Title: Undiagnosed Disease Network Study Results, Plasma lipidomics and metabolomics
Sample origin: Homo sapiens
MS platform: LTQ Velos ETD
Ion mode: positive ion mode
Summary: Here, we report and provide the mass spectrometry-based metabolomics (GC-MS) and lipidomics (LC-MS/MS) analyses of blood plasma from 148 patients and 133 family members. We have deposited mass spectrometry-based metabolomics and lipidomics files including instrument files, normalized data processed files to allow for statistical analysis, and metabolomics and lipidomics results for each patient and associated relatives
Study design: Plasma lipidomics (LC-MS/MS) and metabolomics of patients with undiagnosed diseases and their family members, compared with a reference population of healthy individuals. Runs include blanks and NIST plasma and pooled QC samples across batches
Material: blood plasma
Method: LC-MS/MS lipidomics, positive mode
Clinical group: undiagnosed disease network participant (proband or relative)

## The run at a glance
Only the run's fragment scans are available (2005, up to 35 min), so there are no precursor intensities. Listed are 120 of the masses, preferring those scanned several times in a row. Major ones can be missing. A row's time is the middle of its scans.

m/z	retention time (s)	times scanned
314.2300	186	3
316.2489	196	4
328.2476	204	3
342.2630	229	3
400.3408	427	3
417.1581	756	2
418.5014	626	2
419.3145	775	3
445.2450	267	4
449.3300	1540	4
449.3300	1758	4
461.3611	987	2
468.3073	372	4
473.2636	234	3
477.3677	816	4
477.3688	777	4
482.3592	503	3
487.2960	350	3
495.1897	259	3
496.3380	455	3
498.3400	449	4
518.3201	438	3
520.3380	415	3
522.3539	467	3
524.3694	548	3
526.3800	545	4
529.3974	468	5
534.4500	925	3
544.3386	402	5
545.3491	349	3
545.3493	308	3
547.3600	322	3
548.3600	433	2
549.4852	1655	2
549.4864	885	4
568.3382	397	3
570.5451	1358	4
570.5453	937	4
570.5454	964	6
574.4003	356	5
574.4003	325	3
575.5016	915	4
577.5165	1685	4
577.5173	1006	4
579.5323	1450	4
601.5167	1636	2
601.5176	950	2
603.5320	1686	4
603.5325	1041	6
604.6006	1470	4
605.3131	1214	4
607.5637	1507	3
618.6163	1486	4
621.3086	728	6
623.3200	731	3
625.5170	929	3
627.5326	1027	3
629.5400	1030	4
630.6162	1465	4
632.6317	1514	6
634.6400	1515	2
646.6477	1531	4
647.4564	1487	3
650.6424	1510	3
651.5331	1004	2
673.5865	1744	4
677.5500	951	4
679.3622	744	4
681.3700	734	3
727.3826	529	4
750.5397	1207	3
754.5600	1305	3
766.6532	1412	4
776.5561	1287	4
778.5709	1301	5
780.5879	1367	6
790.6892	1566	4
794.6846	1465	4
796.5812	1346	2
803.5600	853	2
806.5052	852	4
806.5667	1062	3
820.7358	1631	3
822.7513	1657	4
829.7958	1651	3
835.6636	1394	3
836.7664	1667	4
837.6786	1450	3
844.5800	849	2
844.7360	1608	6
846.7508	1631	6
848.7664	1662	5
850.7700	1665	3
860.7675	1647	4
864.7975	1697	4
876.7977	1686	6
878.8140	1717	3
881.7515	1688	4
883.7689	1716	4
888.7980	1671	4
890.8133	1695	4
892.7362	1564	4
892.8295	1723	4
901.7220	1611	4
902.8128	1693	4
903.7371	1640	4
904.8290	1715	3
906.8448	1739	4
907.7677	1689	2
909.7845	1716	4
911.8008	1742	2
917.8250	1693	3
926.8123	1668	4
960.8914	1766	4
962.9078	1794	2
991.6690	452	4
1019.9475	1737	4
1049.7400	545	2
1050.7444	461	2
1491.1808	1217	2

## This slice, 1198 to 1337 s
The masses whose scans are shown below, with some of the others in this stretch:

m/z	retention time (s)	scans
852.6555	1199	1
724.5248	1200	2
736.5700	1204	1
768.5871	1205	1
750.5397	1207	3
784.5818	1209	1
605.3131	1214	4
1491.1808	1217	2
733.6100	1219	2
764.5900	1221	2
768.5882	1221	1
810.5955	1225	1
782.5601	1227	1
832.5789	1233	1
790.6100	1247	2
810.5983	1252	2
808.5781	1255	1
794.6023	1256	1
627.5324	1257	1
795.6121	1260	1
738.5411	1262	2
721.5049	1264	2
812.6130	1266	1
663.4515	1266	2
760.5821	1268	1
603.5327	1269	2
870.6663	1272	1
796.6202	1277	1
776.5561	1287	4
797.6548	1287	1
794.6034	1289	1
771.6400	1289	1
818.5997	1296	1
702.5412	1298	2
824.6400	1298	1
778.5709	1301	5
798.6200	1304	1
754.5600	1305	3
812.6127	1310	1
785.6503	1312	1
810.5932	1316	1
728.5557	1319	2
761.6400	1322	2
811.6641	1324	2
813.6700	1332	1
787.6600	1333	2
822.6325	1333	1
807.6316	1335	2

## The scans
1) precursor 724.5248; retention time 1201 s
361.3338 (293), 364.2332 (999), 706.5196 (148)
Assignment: Best ion formula, uncertain: C41H75NO7P+. This scan alone may not settle the call.

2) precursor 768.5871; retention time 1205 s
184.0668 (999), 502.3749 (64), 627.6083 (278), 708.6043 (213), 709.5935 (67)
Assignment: Best ion formula, uncertain: C44H83NO7P+. Some main peaks are unassigned, so the spectrum may be mixed.

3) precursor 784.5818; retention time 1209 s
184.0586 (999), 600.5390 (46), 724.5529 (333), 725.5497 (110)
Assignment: Best ion formula, uncertain: C44H83NO8P+. This scan alone may not settle the call.

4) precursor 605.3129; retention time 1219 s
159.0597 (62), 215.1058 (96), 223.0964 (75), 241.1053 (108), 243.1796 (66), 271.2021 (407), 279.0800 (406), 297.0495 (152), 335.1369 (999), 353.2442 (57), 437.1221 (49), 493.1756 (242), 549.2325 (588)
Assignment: Composition C33H51O6P2+; not identified further. This scan alone may not settle the call. Some main peaks are unassigned, so the spectrum may be mixed.

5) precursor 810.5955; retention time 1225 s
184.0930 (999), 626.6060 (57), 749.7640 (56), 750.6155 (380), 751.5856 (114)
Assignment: Best ion formula, uncertain: C46H85NO8P+.

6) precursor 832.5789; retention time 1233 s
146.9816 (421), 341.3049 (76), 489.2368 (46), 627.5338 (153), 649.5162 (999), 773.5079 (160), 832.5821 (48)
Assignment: A weak lead: PC 38:4, C46H84NO8P, [M+Na]+.
Peaks: 146.9816 C2H5NaO4P+ | 341.3049 C21H41O3+ | 489.2368 C25H39NaO6P+ | 627.5338 C41H71O4+ | 773.5079 C43H75NaO8P+ (loss of C3H9N) | 832.5821 C46H84NNaO8P+ precursor

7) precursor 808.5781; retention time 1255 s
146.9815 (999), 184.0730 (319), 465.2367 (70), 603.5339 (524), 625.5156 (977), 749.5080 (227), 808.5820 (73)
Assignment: Ion C44H84NNaO8P+, likely [M+Na]+ of C44H84NO8P; structure open. Likely class: Glycerophospholipids.
Peaks: 146.9815 C2H5NaO4P+ | 465.2367 C23H39NaO6P+ | 603.5339 C39H71O4+ | 749.5080 C41H75NaO8P+ (loss of C3H9N) | 808.5820 C44H84NNaO8P+ precursor

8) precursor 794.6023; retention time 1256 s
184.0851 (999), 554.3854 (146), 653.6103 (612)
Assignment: Best ion formula, uncertain: C46H85NO7P+. This scan alone may not settle the call.
Peaks: 653.6103 C44H79NO2+•

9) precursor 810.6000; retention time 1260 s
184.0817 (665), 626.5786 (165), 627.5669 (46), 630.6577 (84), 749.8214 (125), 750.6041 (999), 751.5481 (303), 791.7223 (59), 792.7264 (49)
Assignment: Composition C46H85NO8P+; not identified further. This scan alone may not settle the call.

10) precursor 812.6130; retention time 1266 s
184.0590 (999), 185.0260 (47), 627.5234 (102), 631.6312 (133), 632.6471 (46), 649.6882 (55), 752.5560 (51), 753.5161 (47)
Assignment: Best ion formula, uncertain: C46H87NO8P+. This scan alone may not settle the call.

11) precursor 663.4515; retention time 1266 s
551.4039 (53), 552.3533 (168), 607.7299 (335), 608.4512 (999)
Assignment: Composition C42H64O4P+; not identified further. This scan alone may not settle the call. Some main peaks are unassigned, so the spectrum may be mixed.

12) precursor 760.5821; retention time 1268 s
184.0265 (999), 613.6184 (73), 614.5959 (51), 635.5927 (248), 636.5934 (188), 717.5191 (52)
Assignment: Best ion formula, uncertain: C42H83NO8P+. This scan alone may not settle the call. Some main peaks are unassigned, so the spectrum may be mixed.

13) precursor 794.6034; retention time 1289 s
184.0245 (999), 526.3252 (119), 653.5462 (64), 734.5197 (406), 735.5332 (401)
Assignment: Best ion formula, uncertain: C46H85NO7P+. This scan alone may not settle the call.

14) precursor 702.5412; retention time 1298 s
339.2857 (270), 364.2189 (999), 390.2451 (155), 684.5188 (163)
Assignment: Ion C39H77NO7P+, likely [M+H]+ of C39H76NO7P; structure open. Likely class: Glycerophospholipids. This scan alone may not settle the call.

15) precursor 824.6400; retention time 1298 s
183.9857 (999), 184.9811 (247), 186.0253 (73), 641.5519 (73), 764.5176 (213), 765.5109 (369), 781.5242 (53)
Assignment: Best ion formula, uncertain: C48H89NO7P+. What was isolated is the M+2 isotope of that ion.

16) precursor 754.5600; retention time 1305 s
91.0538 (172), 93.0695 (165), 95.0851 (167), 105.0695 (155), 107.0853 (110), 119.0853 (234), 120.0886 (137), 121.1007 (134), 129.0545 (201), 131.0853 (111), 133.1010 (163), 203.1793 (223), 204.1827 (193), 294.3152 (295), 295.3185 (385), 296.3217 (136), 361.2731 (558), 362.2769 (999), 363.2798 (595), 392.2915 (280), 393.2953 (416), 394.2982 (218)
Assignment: Fragments with one fitting formula: 133.1010 C10H13+, 131.0853 C10H11+, 129.0545 C6H9O3+, 121.1007 C9H13+, 119.0853 C9H11+, 107.0853 C8H11+, 105.0695 C8H9+, 95.0851 C7H11+, 93.0695 C7H9+, 91.0538 C7H7+. Possible markers: 91.0538 (benzyl or tropylium). Formula: undetermined. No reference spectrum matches.

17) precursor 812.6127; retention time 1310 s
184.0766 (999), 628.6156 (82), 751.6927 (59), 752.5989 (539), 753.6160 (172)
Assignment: Composition C46H87NO8P+; not identified further.

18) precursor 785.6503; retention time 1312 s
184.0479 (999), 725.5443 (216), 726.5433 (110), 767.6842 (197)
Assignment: Composition C45H90N2O6P+; not identified further. This scan alone may not settle the call.

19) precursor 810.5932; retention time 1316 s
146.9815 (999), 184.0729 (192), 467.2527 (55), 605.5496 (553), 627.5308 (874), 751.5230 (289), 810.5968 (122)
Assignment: Best ion formula, uncertain: C44H86NNaO8P+. This scan alone may not settle the call.
Peaks: 146.9815 C2H5NaO4P+ | 467.2527 C23H41NaO6P+ | 605.5496 C39H73O4+ | 627.5308 C39H72NaO4+ | 751.5230 C41H77NaO8P+ (loss of C3H9N) | 810.5968 C44H86NNaO8P+ precursor

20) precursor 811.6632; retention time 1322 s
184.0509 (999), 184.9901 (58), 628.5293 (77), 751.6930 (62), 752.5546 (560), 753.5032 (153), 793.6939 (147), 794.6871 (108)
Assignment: A weak lead: SM 42:3;O2, C47H91N2O6P, [M+H]+. This scan alone may not settle the call.

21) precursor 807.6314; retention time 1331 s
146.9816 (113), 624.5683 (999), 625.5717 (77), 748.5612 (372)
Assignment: A weak lead: SM 40:2;O2, C45H89N2O6P, [M+Na]+.
Peaks: 146.9816 C2H5NaO4P+ | 748.5612 C42H80NNaO6P+ (loss of C3H9N)

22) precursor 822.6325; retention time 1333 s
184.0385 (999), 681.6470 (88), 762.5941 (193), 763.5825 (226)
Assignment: Best ion formula, uncertain: C48H89NO7P+. This scan alone may not settle the call.
Peaks: 184.0385 C11H6NO2+

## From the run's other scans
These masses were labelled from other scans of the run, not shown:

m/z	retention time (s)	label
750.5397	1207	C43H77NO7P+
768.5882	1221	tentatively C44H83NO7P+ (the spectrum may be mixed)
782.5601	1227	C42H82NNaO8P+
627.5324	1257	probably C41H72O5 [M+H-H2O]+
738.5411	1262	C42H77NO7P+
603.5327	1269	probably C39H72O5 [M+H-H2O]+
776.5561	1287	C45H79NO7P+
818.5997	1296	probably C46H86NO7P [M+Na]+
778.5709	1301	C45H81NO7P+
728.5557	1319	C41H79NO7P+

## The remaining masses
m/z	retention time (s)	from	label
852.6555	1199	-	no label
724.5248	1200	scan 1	tentatively C41H75NO7P+
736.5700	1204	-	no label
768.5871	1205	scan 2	tentatively C44H83NO7P+ (the spectrum may be mixed)
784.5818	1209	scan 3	tentatively C44H83NO8P+
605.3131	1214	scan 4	probably C33H51O6P2+ (the spectrum may be mixed)
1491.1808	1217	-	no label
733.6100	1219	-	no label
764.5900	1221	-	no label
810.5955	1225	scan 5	tentatively C46H85NO8P+
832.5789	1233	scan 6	tentatively PC 38:4, C46H84NO8P [M+Na]+
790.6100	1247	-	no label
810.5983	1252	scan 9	probably C46H85NO8P+
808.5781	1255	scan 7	probably C44H84NO8P [M+Na]+
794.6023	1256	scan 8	tentatively C46H85NO7P+
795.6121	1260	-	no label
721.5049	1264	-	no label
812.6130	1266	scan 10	tentatively C46H87NO8P+
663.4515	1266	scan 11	probably C42H64O4P+ (the spectrum may be mixed)
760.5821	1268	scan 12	tentatively C42H83NO8P+ (the spectrum may be mixed)
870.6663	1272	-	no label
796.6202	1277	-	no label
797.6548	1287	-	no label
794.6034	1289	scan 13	tentatively C46H85NO7P+
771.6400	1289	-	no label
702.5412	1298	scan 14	probably C39H76NO7P [M+H]+
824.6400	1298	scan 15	perhaps an isotope peak of C48H89NO7P+
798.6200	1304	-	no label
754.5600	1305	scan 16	no label
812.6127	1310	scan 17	probably C46H87NO8P+
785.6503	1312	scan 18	probably C45H90N2O6P+
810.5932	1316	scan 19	tentatively C44H86NNaO8P+
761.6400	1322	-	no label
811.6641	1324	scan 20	tentatively SM 42:3;O2, C47H91N2O6P [M+H]+
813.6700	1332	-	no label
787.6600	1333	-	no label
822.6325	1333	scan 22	tentatively C48H89NO7P+
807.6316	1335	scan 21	tentatively SM 40:2;O2, C45H89N2O6P [M+Na]+